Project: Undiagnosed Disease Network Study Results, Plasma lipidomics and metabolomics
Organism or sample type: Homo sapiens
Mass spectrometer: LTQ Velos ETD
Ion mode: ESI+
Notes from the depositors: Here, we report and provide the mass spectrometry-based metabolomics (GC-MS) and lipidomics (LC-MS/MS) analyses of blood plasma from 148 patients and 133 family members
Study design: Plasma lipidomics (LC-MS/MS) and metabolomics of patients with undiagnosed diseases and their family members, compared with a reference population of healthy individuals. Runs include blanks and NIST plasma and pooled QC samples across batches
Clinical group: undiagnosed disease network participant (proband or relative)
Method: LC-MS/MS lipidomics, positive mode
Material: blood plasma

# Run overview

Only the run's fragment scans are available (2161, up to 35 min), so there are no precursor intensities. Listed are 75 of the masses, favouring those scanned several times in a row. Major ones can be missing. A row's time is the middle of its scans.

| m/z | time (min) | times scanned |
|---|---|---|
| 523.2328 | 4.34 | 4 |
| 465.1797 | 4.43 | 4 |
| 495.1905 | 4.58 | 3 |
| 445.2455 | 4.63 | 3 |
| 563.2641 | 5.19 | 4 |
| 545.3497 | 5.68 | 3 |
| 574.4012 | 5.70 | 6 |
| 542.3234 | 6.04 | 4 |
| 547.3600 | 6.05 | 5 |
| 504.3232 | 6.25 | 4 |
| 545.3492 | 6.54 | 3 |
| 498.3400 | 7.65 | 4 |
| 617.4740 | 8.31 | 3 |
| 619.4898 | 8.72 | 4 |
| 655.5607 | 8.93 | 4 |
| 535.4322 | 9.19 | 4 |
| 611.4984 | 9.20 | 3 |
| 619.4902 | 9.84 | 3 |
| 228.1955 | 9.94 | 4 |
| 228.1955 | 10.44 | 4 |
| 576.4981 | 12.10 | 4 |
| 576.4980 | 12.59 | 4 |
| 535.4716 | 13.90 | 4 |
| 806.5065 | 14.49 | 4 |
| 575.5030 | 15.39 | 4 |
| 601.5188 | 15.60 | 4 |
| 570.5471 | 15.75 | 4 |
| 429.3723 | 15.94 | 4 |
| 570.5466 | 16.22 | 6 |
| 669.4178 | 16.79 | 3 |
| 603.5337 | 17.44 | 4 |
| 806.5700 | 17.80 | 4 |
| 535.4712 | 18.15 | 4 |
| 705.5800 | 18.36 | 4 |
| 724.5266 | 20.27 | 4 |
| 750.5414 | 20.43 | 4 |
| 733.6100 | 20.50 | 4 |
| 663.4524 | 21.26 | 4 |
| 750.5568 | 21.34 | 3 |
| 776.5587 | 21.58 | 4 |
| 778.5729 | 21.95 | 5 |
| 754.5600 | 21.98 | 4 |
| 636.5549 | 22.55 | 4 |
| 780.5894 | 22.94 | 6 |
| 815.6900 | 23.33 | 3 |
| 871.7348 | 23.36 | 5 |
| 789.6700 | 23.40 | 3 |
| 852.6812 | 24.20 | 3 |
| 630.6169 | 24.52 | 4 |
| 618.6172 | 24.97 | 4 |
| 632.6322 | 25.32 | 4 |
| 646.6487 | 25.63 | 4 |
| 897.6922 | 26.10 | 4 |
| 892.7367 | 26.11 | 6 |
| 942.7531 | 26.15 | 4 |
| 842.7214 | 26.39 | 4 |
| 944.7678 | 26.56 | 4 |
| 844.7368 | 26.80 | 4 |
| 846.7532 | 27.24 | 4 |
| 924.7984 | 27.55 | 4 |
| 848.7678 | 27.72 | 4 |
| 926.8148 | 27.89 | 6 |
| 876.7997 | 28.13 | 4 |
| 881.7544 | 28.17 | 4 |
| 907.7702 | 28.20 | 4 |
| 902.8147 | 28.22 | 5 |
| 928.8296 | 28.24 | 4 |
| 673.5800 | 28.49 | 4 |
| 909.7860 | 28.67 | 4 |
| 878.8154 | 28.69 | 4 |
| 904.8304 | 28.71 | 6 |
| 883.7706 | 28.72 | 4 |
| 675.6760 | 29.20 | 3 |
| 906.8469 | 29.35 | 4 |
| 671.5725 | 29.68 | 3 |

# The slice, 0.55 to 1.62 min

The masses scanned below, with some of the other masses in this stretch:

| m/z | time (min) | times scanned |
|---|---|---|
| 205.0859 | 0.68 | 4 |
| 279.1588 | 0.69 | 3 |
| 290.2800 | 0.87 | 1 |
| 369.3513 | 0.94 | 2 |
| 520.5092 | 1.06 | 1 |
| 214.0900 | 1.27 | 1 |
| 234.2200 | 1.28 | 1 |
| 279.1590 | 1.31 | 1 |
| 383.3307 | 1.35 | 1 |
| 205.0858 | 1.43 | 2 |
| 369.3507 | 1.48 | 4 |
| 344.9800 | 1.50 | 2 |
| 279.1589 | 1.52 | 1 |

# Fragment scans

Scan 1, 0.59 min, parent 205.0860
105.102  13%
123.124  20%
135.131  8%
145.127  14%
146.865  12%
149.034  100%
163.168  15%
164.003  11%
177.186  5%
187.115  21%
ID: Ion formula probably C12H13O3+. This scan alone may not settle the call. Much of the strong signal is not assigned to this ion.

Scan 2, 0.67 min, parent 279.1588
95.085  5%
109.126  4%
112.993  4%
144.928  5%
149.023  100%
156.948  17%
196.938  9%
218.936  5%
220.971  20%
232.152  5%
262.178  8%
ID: C16H23O4+; most likely C16H22O4 as [M+H]+. No structure assigned. (p = 0.94). Likely class: Benzene and substituted derivatives.
Peak assignments: 95.085 C7H11+ (C9H12O4 lost); 149.023 C8H5O3+ (C8H18O lost)

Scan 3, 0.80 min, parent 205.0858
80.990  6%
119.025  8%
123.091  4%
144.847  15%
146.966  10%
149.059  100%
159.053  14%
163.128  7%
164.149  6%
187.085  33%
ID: Ion formula probably C12H13O3+. This scan alone may not settle the call. (p = 0.79).
Peak assignments: 149.059 C9H9O2+ (C3H4O lost)

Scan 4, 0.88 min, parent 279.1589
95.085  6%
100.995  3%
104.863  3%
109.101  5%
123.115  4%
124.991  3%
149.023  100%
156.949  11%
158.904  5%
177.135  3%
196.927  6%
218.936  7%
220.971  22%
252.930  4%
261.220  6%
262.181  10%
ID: C16H23O4+; most likely C16H22O4 as [M+H]+. No structure assigned. (p = 0.93). Likely class: Benzene and substituted derivatives.
Peak assignments: 95.085 C7H11+ (C9H12O4 lost); 109.101 C8H13+ (C8H10O4 lost); 149.023 C8H5O3+ (C8H18O lost)

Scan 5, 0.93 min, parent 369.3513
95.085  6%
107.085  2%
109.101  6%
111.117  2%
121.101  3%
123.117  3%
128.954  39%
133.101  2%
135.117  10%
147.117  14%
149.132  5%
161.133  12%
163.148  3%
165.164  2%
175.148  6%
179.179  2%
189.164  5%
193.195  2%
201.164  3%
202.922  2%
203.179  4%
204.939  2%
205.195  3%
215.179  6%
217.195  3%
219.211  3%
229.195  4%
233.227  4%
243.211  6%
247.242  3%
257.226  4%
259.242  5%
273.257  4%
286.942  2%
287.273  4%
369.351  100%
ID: Tentatively Cholesterol, CC(C)CCCC(C)C1CCC2C3CC=C4CC(O)CCC4(C)C3CCC12C (C27H46O, [M+H-H2O]+). (p = 0.59).
Peak assignments: 95.085 C7H11+; 107.085 C8H11+; 109.101 C8H13+; 121.101 C9H13+; 123.117 C9H15+; 133.101 C10H13+; 135.117 C10H15+; 147.117 C11H15+; 149.132 C11H17+; 161.133 C12H17+; 163.148 C12H19+; 165.164 C12H21+; 175.148 C13H19+ (C14H26 lost); 189.164 C14H21+ (C13H24 lost); 193.195 C14H25+ (C13H20 lost); 201.164 C15H21+ (C12H24 lost); 203.179 C15H23+ (C12H22 lost); 205.195 C15H25+ (C12H20 lost); 215.179 C16H23+ (C11H22 lost); 217.195 C16H25+ (C11H20 lost); 219.211 C16H27+ (C11H18 lost); 229.195 C17H25+ (C10H20 lost); 233.227 C17H29+ (C10H16 lost); 243.211 C18H27+ (C9H18 lost); 247.242 C18H31+ (C9H14 lost); 257.226 C19H29+ (C8H16 lost); 259.242 C19H31+ (C8H14 lost); 273.257 C20H33+ (C7H12 lost); 287.273 C21H35+ (C6H10 lost); 369.351 C27H45+ precursor
Chance of each structure for C27H46O [M+H-H2O]+: Cholesterol, CC(C)CCCC(C)C1CCC2C3CC=C4CC(O)CCC4(C)C3CCC12C: 59%; none of these: 41%

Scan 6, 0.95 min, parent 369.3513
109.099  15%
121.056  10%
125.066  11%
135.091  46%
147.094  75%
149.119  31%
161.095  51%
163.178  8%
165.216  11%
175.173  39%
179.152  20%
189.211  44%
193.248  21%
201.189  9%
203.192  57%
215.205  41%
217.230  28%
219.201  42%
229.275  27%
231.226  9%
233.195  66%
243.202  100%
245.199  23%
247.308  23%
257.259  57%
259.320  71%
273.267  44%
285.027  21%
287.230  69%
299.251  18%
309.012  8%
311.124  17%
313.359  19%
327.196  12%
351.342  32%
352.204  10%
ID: Composition C27H45+; not identified further. This scan alone may not settle the call. Much of the strong signal is not assigned to this ion.

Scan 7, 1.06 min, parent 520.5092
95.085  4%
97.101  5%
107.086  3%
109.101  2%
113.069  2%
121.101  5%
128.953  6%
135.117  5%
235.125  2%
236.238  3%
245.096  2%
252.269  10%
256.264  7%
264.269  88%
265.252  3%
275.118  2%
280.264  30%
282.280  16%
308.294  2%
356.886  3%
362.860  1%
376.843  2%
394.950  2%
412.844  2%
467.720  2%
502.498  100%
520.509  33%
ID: The fragments point to ceramide: Cer 18:1;O2/16:0, C34H67NO3, [M+H-H2O]+.
Peak assignments: 95.085 C7H11+; 97.101 C7H13+; 121.101 C9H13+; 135.117 C10H15+; 252.269 C17H34N+; 256.264 C16H34NO+; 264.269 C18H34N+; 280.264 C18H34NO+; 282.280 C18H36NO+; 502.498 C34H64NO+ (H2O lost); 520.509 C34H66NO2+ precursor

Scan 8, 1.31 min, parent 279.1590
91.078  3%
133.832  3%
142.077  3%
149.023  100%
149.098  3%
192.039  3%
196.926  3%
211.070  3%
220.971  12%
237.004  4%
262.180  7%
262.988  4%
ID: C16H23O4+; most likely C16H22O4 as [M+H]+. No structure assigned. (p = 0.95).
Peak assignments: 149.023 C8H5O3+ (C8H18O lost)

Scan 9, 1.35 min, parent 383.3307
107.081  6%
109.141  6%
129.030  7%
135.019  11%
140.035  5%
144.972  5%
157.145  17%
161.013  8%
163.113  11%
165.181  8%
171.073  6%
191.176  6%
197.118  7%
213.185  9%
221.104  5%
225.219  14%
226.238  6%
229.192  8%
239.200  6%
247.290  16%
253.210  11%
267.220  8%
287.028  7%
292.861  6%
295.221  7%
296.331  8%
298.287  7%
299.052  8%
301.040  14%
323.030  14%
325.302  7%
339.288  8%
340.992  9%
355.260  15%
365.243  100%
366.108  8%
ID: Low-mass fragments fit 157.145 C7H17N4+, 107.081 C3H11N2O2+.

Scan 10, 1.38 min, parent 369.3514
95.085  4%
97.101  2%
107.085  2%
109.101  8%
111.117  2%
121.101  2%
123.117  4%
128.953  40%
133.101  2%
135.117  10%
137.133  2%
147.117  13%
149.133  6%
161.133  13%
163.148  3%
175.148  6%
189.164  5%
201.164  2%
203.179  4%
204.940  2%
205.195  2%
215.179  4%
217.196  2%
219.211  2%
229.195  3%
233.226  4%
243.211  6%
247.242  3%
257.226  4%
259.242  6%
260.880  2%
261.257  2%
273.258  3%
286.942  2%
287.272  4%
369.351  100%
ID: Tentatively Cholesterol, CC(C)CCCC(C)C1CCC2C3CC=C4CC(O)CCC4(C)C3CCC12C (C27H46O, [M+H-H2O]+). (p = 0.59).
Peak assignments: 95.085 C7H11+; 97.101 C7H13+; 109.101 C8H13+; 111.117 C8H15+; 121.101 C9H13+; 123.117 C9H15+; 133.101 C10H13+; 135.117 C10H15+; 137.133 C10H17+; 147.117 C11H15+; 149.133 C11H17+; 161.133 C12H17+; 163.148 C12H19+; 175.148 C13H19+ (C14H26 lost); 189.164 C14H21+ (C13H24 lost); 201.164 C15H21+ (C12H24 lost); 203.179 C15H23+ (C12H22 lost); 205.195 C15H25+ (C12H20 lost); 215.179 C16H23+ (C11H22 lost); 217.196 C16H25+ (C11H20 lost); 219.211 C16H27+ (C11H18 lost); 229.195 C17H25+ (C10H20 lost); 233.226 C17H29+ (C10H16 lost); 243.211 C18H27+ (C9H18 lost); 247.242 C18H31+ (C9H14 lost); 257.226 C19H29+ (C8H16 lost); 259.242 C19H31+ (C8H14 lost); 261.257 C19H33+ (C8H12 lost); 273.258 C20H33+ (C7H12 lost); 287.272 C21H35+ (C6H10 lost); 369.351 C27H45+ precursor
Chance of each structure for C27H46O [M+H-H2O]+: Cholesterol, CC(C)CCCC(C)C1CCC2C3CC=C4CC(O)CCC4(C)C3CCC12C: 59%; none of these: 41%

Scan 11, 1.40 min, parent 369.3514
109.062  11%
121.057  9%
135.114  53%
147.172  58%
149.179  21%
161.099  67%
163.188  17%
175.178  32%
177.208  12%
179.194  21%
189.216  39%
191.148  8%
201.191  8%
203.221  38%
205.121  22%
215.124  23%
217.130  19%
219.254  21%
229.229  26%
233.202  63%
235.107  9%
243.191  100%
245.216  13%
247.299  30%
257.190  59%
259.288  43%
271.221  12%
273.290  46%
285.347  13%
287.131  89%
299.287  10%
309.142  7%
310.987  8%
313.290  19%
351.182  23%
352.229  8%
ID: Composition C27H45+; not identified further. This scan alone may not settle the call. Much of the strong signal is not assigned to this ion.

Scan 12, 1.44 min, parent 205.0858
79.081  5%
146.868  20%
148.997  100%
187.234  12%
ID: Ion formula probably C12H13O3+. This scan alone may not settle the call. Much of the strong signal is not assigned to this ion.

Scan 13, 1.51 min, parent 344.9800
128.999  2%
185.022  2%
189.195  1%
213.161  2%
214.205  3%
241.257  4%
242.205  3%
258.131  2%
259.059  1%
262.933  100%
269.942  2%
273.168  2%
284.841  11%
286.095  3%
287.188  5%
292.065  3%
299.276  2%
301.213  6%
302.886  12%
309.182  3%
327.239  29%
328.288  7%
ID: Likely inorganic or metal-containing ion. This scan alone may not settle the call. (p = 0.78)

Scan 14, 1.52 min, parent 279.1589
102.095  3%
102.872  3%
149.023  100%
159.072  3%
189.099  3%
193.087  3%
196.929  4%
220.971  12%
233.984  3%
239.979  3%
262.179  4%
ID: C16H23O4+; most likely C16H22O4 as [M+H]+. No structure assigned. (p = 0.95).
Peak assignments: 149.023 C8H5O3+ (C8H18O lost)

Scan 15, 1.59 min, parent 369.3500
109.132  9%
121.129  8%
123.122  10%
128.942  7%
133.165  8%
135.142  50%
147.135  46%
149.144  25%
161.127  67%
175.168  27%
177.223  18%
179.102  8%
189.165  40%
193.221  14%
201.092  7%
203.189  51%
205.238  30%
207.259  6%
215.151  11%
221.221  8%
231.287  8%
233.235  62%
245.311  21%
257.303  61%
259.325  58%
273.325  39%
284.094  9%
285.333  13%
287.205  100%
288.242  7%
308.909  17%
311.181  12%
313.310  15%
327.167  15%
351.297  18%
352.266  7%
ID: Composition C27H45+; not identified further. This scan alone may not settle the call. Much of the strong signal is not assigned to this ion.

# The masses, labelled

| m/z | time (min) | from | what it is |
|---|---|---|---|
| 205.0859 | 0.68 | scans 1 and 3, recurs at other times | tentatively C12H13O3+ (the spectrum may be mixed) (perhaps background, or a peak's tail) |
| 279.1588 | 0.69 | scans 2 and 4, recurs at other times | probably C16H22O4 [M+H]+ (perhaps background, or a peak's tail) |
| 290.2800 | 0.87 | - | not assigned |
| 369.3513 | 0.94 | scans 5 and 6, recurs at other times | tentatively Cholesterol, C27H46O [M+H-H2O]+ (perhaps background, or a peak's tail) |
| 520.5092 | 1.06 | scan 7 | Cer 18:1;O2/16:0, C34H67NO3 [M+H-H2O]+ |
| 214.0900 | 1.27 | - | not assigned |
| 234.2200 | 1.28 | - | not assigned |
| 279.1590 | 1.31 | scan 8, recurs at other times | probably C16H22O4 [M+H]+ (perhaps background, or a peak's tail) |
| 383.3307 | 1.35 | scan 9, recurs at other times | not assigned (perhaps background, or a peak's tail) |
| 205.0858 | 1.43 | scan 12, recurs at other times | tentatively C12H13O3+ (the spectrum may be mixed) (perhaps background, or a peak's tail) |
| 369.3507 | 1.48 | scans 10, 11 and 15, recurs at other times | tentatively Cholesterol, C27H46O [M+H-H2O]+ (perhaps background, or a peak's tail) |
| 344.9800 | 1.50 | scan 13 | probably an inorganic or metal-containing ion |
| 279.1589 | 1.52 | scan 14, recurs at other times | probably C16H22O4 [M+H]+ (perhaps background, or a peak's tail) |